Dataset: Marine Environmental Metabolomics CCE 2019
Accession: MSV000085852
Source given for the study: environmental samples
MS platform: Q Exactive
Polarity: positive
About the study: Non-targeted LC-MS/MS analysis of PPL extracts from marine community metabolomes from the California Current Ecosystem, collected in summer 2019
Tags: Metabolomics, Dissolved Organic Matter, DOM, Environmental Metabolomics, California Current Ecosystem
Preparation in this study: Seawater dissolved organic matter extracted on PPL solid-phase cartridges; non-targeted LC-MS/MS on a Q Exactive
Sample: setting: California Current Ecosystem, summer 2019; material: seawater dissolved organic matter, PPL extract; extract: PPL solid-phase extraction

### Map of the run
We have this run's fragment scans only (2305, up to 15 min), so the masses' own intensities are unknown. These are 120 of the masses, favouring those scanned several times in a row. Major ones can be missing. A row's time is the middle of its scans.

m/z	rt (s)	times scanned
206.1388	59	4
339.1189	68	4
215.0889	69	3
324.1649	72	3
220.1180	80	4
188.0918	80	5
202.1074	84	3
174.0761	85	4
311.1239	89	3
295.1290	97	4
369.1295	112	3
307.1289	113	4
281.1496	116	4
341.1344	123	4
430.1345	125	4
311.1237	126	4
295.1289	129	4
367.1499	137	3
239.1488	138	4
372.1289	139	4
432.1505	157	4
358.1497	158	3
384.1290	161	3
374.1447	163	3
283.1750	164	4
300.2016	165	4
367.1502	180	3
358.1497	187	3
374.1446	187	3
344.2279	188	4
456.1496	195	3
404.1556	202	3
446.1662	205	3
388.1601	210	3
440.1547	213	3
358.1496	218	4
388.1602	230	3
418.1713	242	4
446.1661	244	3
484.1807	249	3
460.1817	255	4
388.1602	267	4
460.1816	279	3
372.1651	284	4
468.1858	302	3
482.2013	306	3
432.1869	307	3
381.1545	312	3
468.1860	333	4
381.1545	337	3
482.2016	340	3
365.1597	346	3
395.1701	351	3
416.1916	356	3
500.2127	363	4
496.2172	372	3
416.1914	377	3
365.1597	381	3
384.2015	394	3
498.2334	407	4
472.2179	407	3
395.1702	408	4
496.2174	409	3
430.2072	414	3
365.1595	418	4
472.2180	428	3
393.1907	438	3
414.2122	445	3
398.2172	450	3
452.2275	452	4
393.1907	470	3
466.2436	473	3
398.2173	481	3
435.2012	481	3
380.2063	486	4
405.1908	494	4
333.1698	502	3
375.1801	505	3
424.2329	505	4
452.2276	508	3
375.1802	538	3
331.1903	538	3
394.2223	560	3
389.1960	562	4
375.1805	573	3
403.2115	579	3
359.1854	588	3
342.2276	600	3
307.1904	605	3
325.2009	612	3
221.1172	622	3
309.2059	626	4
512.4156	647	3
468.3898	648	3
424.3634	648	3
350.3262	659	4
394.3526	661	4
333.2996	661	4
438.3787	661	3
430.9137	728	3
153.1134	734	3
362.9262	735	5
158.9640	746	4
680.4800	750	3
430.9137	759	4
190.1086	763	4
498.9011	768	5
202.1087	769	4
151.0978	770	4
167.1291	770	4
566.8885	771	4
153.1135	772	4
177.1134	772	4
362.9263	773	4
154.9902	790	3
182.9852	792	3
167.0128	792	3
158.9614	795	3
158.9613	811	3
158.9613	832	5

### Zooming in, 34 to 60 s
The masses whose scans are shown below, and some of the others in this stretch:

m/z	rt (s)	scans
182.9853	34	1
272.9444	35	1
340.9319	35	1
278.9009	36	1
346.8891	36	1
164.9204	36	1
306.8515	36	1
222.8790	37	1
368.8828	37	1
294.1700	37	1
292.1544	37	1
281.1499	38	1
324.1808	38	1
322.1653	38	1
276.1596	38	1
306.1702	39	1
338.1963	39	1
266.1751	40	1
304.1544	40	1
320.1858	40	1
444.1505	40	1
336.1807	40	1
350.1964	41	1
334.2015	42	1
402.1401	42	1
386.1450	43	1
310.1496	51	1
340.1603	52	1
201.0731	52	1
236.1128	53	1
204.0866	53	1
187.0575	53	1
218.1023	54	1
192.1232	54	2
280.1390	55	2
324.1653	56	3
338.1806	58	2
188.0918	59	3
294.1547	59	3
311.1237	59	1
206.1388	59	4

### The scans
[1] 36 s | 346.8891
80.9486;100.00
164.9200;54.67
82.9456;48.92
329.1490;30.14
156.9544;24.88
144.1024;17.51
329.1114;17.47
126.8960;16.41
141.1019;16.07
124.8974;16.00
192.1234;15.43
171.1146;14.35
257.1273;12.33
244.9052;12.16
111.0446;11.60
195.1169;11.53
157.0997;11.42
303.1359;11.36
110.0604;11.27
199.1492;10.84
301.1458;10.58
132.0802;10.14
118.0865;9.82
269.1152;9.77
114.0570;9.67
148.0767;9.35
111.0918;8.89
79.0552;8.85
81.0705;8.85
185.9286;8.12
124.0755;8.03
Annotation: Low-mass fragments fit 144.1024 C7H14NO2+, 118.0865 C5H12NO2+, 111.0918 C6H11N2+, 111.0446 C6H7O2+, 110.0604 C6H8NO+, 81.0705 C6H9+.

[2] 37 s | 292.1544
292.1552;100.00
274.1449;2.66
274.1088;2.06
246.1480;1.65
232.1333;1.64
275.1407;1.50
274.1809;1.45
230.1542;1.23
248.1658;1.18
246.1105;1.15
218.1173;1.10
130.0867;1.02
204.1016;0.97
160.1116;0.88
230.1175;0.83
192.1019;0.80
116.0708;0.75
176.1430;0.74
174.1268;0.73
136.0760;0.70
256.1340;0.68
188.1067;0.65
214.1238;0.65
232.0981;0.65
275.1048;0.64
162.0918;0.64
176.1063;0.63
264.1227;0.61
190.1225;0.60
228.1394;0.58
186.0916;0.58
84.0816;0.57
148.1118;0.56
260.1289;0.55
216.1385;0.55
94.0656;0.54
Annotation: Composition C16H22NO4+; not identified further. Confidence 1.00.
Fragment ions: 84.0816 = C5H10N+; 94.0656 = C6H8N+; 116.0708 = C5H10NO2+; 130.0867 = C6H12NO2+; 136.0760 = C8H10NO+; 148.1118 = C10H14N+; 162.0918 = C10H12NO+; 176.1430 = C12H18N+; 186.0916 = C12H12NO+; 188.1067 = C12H14NO+; 190.1225 = C12H16NO+; 192.1019 = C11H14NO2+; 204.1016 = C12H14NO2+; 214.1238 = C14H16NO+; 216.1385 = C14H18NO+; 218.1173 = C13H16NO2+; 228.1394 = C15H18NO+; 230.1175 = C14H16NO2+; 230.1542 = C15H20NO+; 232.0981 = C13H14NO3+; 232.1333 = C14H18NO2+; 248.1658 = C15H22NO2+; 256.1340 = C16H18NO2+; 260.1289 = C15H18NO3+; 274.1449 = C16H20NO3+; 292.1552 = precursor

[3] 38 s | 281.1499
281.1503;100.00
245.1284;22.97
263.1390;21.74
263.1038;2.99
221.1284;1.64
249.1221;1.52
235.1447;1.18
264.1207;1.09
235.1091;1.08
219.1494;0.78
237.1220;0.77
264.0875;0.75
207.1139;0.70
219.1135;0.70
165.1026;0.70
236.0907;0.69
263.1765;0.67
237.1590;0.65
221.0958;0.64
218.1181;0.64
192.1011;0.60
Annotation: Composition C14H21N2O4+; not identified further. Confidence 0.99.
Fragment ions: 221.1284 = C12H17N2O2+; 235.1091 = C12H15N2O3+; 235.1447 = C13H19N2O2+; 245.1284 = C14H17N2O2+; 263.1390 = C14H19N2O3+; 281.1503 = precursor
Chance of each structure for C14H20N2O4 [M+H]+: NCCCC(NC(Cc1ccccc1)C(=O)O)C(=O)O, p=0.16; 2,5-bis(propylamino)terephthalic acid, CCCNc1cc(C(=O)O)c(NCCC)cc1C(=O)O, p=0.09; something else, p=0.75

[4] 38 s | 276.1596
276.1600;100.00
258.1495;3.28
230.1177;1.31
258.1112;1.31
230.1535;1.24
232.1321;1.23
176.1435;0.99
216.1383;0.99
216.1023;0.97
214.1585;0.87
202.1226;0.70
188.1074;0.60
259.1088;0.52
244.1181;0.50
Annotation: Composition C16H22NO3+; not identified further. Confidence 1.00.
Fragment ions: 176.1435 = C12H18N+; 188.1074 = C12H14NO+; 202.1226 = C13H16NO+; 216.1023 = C13H14NO2+; 216.1383 = C14H18NO+; 230.1177 = C14H16NO2+; 258.1495 = C16H20NO2+; 276.1600 = precursor
Chance of each structure for C16H21NO3 [M+H]+: Annotine, CC12CC34C5CCCN3CC=CC4(O)C1CC5OC2=O, p=0.12; O=C1CC2=C(CCCN3CCC4=CCC(O)CC423)CO1, p=0.04; Annotinine, CC1CC23C4CCCN2CC2OC2C13C1CC4OC1=O, p=0.03; something else, p=0.81

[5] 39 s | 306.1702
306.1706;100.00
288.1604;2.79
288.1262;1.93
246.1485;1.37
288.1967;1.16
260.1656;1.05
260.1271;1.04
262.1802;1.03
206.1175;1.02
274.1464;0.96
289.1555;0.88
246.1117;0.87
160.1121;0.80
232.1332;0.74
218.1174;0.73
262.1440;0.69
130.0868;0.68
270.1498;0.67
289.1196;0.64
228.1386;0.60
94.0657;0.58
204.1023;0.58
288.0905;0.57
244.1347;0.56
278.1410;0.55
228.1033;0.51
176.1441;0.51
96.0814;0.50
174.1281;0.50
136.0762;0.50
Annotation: Composition C17H24NO4+; not identified further. Confidence 0.99.
Fragment ions: 94.0657 = C6H8N+; 96.0814 = C6H10N+; 130.0868 = C6H12NO2+; 136.0762 = C8H10NO+; 160.1121 = C11H14N+; 174.1281 = C12H16N+; 176.1441 = C12H18N+; 204.1023 = C12H14NO2+; 206.1175 = C12H16NO2+; 218.1174 = C13H16NO2+; 228.1033 = C14H14NO2+; 228.1386 = C15H18NO+; 232.1332 = C14H18NO2+; 244.1347 = C15H18NO2+; 260.1656 = C16H22NO2+; 262.1440 = C15H20NO3+; 262.1802 = C16H24NO2+; 270.1498 = C17H20NO2+; 288.1604 = C17H22NO3+; 306.1706 = precursor

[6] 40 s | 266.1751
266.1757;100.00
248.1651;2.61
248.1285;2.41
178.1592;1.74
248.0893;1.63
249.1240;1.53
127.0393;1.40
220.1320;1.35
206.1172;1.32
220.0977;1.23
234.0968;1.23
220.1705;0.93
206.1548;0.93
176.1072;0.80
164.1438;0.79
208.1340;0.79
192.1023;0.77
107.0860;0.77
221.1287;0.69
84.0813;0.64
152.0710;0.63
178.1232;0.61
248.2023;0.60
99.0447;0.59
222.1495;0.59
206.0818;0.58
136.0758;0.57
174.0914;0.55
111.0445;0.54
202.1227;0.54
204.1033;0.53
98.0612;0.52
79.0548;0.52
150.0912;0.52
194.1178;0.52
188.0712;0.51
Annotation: Composition C15H24NO3+; not identified further. Confidence 0.99.
Fragment ions: 79.0548 = C6H7+; 84.0813 = C5H10N+; 98.0612 = C5H8NO+; 99.0447 = C5H7O2+; 107.0860 = C8H11+; 111.0445 = C6H7O2+; 127.0393 = C6H7O3+; 136.0758 = C8H10NO+; 150.0912 = C9H12NO+; 152.0710 = C8H10NO2+; 164.1438 = C11H18N+; 176.1072 = C11H14NO+; 178.1232 = C11H16NO+; 178.1592 = C12H20N+; 192.1023 = C11H14NO2+; 194.1178 = C11H16NO2+; 202.1227 = C13H16NO+; 204.1033 = C12H14NO2+; 206.1548 = C13H20NO+; 208.1340 = C12H18NO2+; 220.1705 = C14H22NO+; 222.1495 = C13H20NO2+; 248.1651 = C15H22NO2+; 266.1757 = precursor

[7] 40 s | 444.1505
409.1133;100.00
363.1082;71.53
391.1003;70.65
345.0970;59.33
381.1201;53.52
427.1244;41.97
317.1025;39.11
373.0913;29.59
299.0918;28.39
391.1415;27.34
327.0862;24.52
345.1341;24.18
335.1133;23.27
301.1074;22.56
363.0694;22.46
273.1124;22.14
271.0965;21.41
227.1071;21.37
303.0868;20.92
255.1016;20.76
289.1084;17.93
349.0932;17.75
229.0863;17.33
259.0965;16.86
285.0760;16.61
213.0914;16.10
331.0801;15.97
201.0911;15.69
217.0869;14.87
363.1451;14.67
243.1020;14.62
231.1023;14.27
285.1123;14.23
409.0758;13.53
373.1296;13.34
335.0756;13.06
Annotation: Ion C19H26NO11+, likely [M+NH4]+ of C19H22O11; structure open. Confidence 0.97.
Fragment ions: 201.0911 = C13H13O2+; 213.0914 = C14H13O2+; 217.0869 = C13H13O3+; 227.1071 = C15H15O2+; 229.0863 = C14H13O3+; 231.1023 = C14H15O3+; 243.1020 = C15H15O3+; 255.1016 = C16H15O3+; 259.0965 = C15H15O4+; 271.0965 = C16H15O4+; 273.1124 = C16H17O4+; 285.0760 = C16H13O5+; 285.1123 = C17H17O4+; 289.1084 = C16H17O5+; 299.0918 = C17H15O5+; 301.1074 = C17H17O5+; 303.0868 = C16H15O6+; 317.1025 = C17H17O6+; 327.0862 = C18H15O6+; 335.1133 = C17H19O7+; 345.0970 = C18H17O7+; 349.0932 = C17H17O8+; 363.1082 = C18H19O8+; 381.1201 = C18H21O9+; 409.1133 = C19H21O10+; 427.1244 = C19H23O11+

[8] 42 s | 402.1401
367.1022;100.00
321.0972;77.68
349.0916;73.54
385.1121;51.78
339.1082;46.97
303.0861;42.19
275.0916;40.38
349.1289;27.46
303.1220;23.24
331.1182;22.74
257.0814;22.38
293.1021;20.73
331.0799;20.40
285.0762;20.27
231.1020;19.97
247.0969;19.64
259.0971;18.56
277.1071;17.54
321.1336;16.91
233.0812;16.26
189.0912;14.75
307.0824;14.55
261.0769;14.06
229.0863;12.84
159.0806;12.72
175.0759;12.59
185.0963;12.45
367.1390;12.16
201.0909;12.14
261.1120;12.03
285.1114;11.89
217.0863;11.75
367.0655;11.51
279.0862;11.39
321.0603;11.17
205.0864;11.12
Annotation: Ion C17H24NO10+, likely [M+NH4]+ of C17H20O10; structure open. Confidence 0.98.
Fragment ions: 159.0806 = C11H11O+; 175.0759 = C11H11O2+; 185.0963 = C13H13O+; 189.0912 = C12H13O2+; 201.0909 = C13H13O2+; 205.0864 = C12H13O3+; 217.0863 = C13H13O3+; 229.0863 = C14H13O3+; 231.1020 = C14H15O3+; 233.0812 = C13H13O4+; 247.0969 = C14H15O4+; 257.0814 = C15H13O4+; 259.0971 = C15H15O4+; 261.0769 = C14H13O5+; 261.1120 = C15H17O4+; 275.0916 = C15H15O5+; 277.1071 = C15H17O5+; 279.0862 = C14H15O6+; 285.0762 = C16H13O5+; 293.1021 = C15H17O6+; 307.0824 = C15H15O7+; 321.0603 = C15H13O8+; 321.0972 = C16H17O7+; 339.1082 = C16H19O8+; 349.0916 = C17H17O8+; 367.1022 = C17H19O9+

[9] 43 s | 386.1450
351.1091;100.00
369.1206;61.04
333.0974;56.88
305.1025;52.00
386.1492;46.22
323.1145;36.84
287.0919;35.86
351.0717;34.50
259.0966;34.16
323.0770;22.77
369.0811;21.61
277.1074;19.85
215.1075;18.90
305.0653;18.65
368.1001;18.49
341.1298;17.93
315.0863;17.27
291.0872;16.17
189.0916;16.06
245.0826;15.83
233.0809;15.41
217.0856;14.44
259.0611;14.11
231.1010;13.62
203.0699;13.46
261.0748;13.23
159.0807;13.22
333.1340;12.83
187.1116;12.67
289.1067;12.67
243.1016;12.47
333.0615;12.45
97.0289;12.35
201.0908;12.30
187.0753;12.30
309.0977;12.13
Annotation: Ion C17H24NO9+, likely [M+NH4]+ of C17H20O9; structure open. Confidence 0.94.
Fragment ions: 97.0289 = C5H5O2+; 159.0807 = C11H11O+; 187.0753 = C12H11O2+; 187.1116 = C13H15O+; 189.0916 = C12H13O2+; 201.0908 = C13H13O2+; 215.1075 = C14H15O2+; 233.0809 = C13H13O4+; 243.1016 = C15H15O3+; 245.0826 = C14H13O4+; 259.0611 = C14H11O5+; 259.0966 = C15H15O4+; 277.1074 = C15H17O5+; 287.0919 = C16H15O5+; 291.0872 = C15H15O6+; 305.1025 = C16H17O6+; 309.0977 = C15H17O7+; 315.0863 = C17H15O6+; 323.0770 = C15H15O8+; 323.1145 = C16H19O7+; 333.0974 = C17H17O7+; 351.1091 = C17H19O8+; 369.1206 = C17H21O9+; 386.1492 = precursor

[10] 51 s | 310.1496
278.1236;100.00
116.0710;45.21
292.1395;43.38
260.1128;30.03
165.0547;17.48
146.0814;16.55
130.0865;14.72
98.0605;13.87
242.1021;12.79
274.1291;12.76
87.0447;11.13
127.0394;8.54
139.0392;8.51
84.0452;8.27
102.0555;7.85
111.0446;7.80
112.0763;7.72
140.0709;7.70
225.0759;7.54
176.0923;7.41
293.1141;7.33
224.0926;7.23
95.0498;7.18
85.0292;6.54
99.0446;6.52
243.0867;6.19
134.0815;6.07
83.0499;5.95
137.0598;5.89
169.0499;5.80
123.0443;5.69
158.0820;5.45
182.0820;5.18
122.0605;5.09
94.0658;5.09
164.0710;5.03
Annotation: Composition C12H24NO8+; not identified further. Confidence 1.00. Likely class: Organooxygen compounds.
Fragment ions: 83.0499 = C5H7O+; 84.0452 = C4H6NO+; 85.0292 = C4H5O2+; 87.0447 = C4H7O2+; 94.0658 = C6H8N+; 95.0498 = C6H7O+; 98.0605 = C5H8NO+; 99.0446 = C5H7O2+; 102.0555 = C4H8NO2+; 111.0446 = C6H7O2+; 112.0763 = C6H10NO+; 116.0710 = C5H10NO2+; 122.0605 = C7H8NO+; 123.0443 = C7H7O2+; 127.0394 = C6H7O3+; 130.0865 = C6H12NO2+; 134.0815 = C5H12NO3+; 137.0598 = C8H9O2+; 139.0392 = C7H7O3+; 140.0709 = C7H10NO2+; 146.0814 = C6H12NO3+; 158.0820 = C7H12NO3+; 164.0710 = C9H10NO2+; 165.0547 = C9H9O3+; 169.0499 = C8H9O4+; 176.0923 = C7H14NO4+; 182.0820 = C9H12NO3+; 224.0926 = C11H14NO4+; 225.0759 = C11H13O5+; 243.0867 = C11H15O6+; 260.1128 = C11H18NO6+; 274.1291 = C12H20NO6+; 278.1236 = C11H20NO7+; 292.1395 = C12H22NO7+

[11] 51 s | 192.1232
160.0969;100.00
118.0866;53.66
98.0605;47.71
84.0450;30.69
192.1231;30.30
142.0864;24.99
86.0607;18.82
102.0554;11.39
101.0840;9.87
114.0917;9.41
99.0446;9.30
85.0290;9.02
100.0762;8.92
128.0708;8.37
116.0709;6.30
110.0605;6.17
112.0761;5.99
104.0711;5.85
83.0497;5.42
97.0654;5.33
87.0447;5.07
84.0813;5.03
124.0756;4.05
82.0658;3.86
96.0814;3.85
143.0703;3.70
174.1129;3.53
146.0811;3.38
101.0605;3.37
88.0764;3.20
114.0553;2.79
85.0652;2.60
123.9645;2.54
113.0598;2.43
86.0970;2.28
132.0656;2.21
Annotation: Composition C8H18NO4+; not identified further. Confidence 1.00. Likely class: Organooxygen compounds.
Fragment ions: 83.0497 = C5H7O+; 84.0450 = C4H6NO+; 84.0813 = C5H10N+; 85.0290 = C4H5O2+; 86.0607 = C4H8NO+; 87.0447 = C4H7O2+; 97.0654 = C6H9O+; 98.0605 = C5H8NO+; 99.0446 = C5H7O2+; 100.0762 = C5H10NO+; 102.0554 = C4H8NO2+; 104.0711 = C4H10NO2+; 110.0605 = C6H8NO+; 112.0761 = C6H10NO+; 114.0917 = C6H12NO+; 116.0709 = C5H10NO2+; 118.0866 = C5H12NO2+; 124.0756 = C7H10NO+; 128.0708 = C6H10NO2+; 142.0864 = C7H12NO2+; 160.0969 = C7H14NO3+; 192.1231 = precursor

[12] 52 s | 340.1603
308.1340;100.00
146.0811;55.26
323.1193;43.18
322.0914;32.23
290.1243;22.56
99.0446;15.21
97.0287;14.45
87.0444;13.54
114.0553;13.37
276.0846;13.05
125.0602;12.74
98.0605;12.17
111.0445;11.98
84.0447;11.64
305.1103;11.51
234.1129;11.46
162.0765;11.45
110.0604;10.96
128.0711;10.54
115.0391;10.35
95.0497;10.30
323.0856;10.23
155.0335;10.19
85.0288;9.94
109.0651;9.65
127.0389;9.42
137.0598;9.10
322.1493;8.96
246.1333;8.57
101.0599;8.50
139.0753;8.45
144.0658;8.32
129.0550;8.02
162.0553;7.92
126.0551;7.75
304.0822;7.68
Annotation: Ion C13H26NO9+, likely [M+H]+ of C13H25NO9; structure open. Confidence 0.88.
Fragment ions: 84.0447 = C4H6NO+; 85.0288 = C4H5O2+; 87.0444 = C4H7O2+; 95.0497 = C6H7O+; 97.0287 = C5H5O2+; 98.0605 = C5H8NO+; 99.0446 = C5H7O2+; 101.0599 = C5H9O2+; 109.0651 = C7H9O+; 110.0604 = C6H8NO+; 111.0445 = C6H7O2+; 114.0553 = C5H8NO2+; 115.0391 = C5H7O3+; 125.0602 = C7H9O2+; 126.0551 = C6H8NO2+; 127.0389 = C6H7O3+; 128.0711 = C6H10NO2+; 129.0550 = C6H9O3+; 137.0598 = C8H9O2+; 139.0753 = C8H11O2+; 144.0658 = C6H10NO3+; 146.0811 = C6H12NO3+; 155.0335 = C7H7O4+; 162.0553 = C9H8NO2+; 162.0765 = C6H12NO4+; 276.0846 = C11H16O8+•; 290.1243 = C12H20NO7+; 308.1340 = C12H22NO8+
Chance of each structure for C13H25NO9 [M+H]+: Camiglibose, COC1OC(CN2CC(O)C(O)C(O)C2CO)C(O)C(O)C1O, p=0.12; something else, p=0.88

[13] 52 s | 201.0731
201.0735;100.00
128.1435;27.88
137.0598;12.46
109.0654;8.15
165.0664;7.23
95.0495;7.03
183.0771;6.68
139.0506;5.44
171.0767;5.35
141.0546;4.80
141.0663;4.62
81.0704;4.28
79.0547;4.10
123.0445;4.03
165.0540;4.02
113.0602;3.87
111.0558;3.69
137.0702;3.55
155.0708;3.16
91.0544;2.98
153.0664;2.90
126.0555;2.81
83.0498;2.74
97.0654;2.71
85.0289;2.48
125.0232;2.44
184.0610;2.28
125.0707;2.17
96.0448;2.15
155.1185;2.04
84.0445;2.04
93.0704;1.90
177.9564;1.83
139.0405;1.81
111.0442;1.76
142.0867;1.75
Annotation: Best ion formula, uncertain: C7H14NaO5+. A better scan would help confirm this.

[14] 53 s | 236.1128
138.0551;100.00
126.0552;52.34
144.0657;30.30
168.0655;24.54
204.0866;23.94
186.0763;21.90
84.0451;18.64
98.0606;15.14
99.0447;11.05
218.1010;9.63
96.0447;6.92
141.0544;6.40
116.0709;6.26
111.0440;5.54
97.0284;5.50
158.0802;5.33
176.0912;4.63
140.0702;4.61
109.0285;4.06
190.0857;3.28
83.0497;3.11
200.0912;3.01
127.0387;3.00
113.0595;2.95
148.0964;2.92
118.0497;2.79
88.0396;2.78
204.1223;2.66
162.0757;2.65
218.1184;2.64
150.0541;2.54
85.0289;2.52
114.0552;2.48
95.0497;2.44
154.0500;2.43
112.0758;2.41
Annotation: Likely Methyl 2-acetamido-2-deoxy-glucopyranoside, COC1OC(CO)C(O)C(O)C1NC(C)=O or a close isomer (C9H17NO6, [M+H]+). Confidence 0.77. Likely class: Organooxygen compounds.
Fragment ions: 84.0451 = C4H6NO+; 96.0447 = C5H6NO+; 97.0284 = C5H5O2+; 98.0606 = C5H8NO+; 99.0447 = C5H7O2+; 109.0285 = C6H5O2+; 111.0440 = C6H7O2+; 116.0709 = C5H10NO2+; 126.0552 = C6H8NO2+; 138.0551 = C7H8NO2+; 140.0702 = C7H10NO2+; 141.0544 = C7H9O3+; 144.0657 = C6H10NO3+; 168.0655 = C8H10NO3+; 186.0763 = C8H12NO4+; 204.0866 = C8H14NO5+

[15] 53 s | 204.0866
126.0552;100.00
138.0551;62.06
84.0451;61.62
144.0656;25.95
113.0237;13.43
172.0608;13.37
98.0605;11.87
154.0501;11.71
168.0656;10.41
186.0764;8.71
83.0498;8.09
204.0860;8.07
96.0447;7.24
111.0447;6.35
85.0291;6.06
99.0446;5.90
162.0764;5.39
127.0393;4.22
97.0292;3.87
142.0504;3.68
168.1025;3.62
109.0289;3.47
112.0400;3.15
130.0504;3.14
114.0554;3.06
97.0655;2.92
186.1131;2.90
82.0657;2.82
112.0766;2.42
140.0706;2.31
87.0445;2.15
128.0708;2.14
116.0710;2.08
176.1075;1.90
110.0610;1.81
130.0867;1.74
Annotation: Composition C8H14NO5+; not identified further. Possibly formed in the source. Confidence 1.00.
Fragment ions: 83.0498 = C5H7O+; 84.0451 = C4H6NO+; 85.0291 = C4H5O2+; 96.0447 = C5H6NO+; 98.0605 = C5H8NO+; 99.0446 = C5H7O2+; 111.0447 = C6H7O2+; 113.0237 = C5H5O3+; 126.0552 = C6H8NO2+; 127.0393 = C6H7O3+; 138.0551 = C7H8NO2+; 144.0656 = C6H10NO3+; 154.0501 = C7H8NO3+; 162.0764 = C6H12NO4+; 168.0656 = C8H10NO3+; 172.0608 = C7H10NO4+; 186.0764 = C8H12NO4+; 204.0860 = precursor

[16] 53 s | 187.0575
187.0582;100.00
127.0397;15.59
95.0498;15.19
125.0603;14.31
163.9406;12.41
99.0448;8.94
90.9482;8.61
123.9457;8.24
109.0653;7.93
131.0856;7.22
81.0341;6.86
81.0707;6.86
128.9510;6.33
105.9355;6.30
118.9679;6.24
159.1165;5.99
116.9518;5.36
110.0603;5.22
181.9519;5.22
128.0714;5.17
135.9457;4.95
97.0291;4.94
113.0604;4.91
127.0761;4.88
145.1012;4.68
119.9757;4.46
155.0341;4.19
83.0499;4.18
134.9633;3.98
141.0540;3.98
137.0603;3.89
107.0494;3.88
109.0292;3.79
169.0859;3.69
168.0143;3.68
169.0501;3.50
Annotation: Best ion formula, uncertain: C6H12NaO5+. A better scan would help confirm this.

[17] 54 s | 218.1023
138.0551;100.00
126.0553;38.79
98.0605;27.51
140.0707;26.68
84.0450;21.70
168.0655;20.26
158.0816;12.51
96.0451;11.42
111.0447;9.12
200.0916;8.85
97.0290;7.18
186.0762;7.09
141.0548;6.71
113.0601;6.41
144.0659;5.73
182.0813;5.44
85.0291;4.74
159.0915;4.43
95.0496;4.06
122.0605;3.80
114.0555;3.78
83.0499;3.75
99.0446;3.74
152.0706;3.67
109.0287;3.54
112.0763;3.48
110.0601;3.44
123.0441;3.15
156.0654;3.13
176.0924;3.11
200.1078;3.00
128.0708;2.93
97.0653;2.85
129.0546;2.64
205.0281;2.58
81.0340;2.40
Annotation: Elutes with scan 14, and the two masses fit one molecule, C9H17NO6, as [M+H]+ there and [M+H-H2O]+ here. So this ion is probably C9H16NO5+.
Fragment ions: 84.0450 = C4H6NO+; 85.0291 = C4H5O2+; 95.0496 = C6H7O+; 96.0451 = C5H6NO+; 97.0290 = C5H5O2+; 98.0605 = C5H8NO+; 111.0447 = C6H7O2+; 113.0601 = C6H9O2+; 126.0553 = C6H8NO2+; 138.0551 = C7H8NO2+; 140.0707 = C7H10NO2+; 141.0548 = C7H9O3+; 144.0659 = C6H10NO3+; 158.0816 = C7H12NO3+; 168.0655 = C8H10NO3+; 182.0813 = C9H12NO3+; 186.0762 = C8H12NO4+; 200.0916 = C9H14NO4+

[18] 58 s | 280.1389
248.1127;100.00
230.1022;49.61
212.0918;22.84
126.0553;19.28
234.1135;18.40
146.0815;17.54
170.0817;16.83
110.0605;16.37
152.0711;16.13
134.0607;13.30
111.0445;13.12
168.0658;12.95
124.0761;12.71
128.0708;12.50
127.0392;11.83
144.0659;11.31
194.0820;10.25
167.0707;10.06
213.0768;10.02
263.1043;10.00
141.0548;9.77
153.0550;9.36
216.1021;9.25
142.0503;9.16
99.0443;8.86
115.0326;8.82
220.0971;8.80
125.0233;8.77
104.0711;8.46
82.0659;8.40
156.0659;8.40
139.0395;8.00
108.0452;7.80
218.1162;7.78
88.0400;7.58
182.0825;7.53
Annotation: Ion C11H22NO7+, likely [M+H]+ of C11H21NO7; structure open. Confidence 0.93. Likely class: Organooxygen compounds.
Fragment ions: 82.0659 = C5H8N+; 88.0400 = C3H6NO2+; 99.0443 = C5H7O2+; 104.0711 = C4H10NO2+; 108.0452 = C6H6NO+; 110.0605 = C6H8NO+; 111.0445 = C6H7O2+; 124.0761 = C7H10NO+; 125.0233 = C6H5O3+; 126.0553 = C6H8NO2+; 127.0392 = C6H7O3+; 128.0708 = C6H10NO2+; 134.0607 = C8H8NO+; 139.0395 = C7H7O3+; 141.0548 = C7H9O3+; 142.0503 = C6H8NO3+; 144.0659 = C6H10NO3+; 146.0815 = C6H12NO3+; 152.0711 = C8H10NO2+; 153.0550 = C8H9O3+; 167.0707 = C9H11O3+; 168.0658 = C8H10NO3+; 170.0817 = C8H12NO3+; 182.0825 = C9H12NO3+; 194.0820 = C10H12NO3+; 212.0918 = C10H14NO4+; 213.0768 = C10H13O5+; 230.1022 = C10H16NO5+

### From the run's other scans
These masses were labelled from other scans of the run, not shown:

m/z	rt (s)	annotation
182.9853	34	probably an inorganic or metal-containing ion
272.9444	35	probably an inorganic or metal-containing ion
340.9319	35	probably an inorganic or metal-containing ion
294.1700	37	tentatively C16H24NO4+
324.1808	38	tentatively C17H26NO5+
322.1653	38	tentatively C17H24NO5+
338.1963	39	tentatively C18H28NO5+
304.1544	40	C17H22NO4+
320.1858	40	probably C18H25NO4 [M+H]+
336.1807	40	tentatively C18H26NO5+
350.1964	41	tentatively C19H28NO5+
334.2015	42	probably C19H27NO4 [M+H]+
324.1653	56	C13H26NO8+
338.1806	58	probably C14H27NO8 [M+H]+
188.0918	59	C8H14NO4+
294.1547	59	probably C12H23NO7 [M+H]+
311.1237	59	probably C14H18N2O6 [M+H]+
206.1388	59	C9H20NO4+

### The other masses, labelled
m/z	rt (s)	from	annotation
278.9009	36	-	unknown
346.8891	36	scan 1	unknown
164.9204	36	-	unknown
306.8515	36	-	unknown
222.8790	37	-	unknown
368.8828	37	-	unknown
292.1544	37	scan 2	C16H22NO4+
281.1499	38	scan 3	C14H21N2O4+
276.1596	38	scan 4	C16H22NO3+
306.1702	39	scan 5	C17H24NO4+
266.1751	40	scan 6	C15H24NO3+
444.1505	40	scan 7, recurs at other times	probably C19H22O11 [M+NH4]+ (perhaps background, or a peak's tail)
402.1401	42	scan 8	probably C17H20O10 [M+NH4]+
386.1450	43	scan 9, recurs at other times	probably C17H20O9 [M+NH4]+ (perhaps background, or a peak's tail)
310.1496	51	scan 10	C12H24NO8+
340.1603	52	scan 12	probably C13H25NO9 [M+H]+
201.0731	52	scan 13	tentatively C7H14NaO5+
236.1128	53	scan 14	likely Methyl 2-acetamido-2-deoxy-glucopyranoside or an isomer, C9H17NO6 [M+H]+
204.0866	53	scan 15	C8H14NO5+
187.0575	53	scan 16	tentatively C6H12NaO5+
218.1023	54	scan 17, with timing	probably [M+H-H2O]+ of the molecule that gives 236.1128 (likely Methyl 2-acetamido-2-deoxy-glucopyranoside or an isomer)
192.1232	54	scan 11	C8H18NO4+
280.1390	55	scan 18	probably C11H21NO7 [M+H]+

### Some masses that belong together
- At 53 s, 2 masses probably come from one molecule, likely Methyl 2-acetamido-2-deoxy-glucopyranoside or an isomer (C9H17NO6): 236.1128 [M+H]+ and 218.1023 [M+H-H2O]+.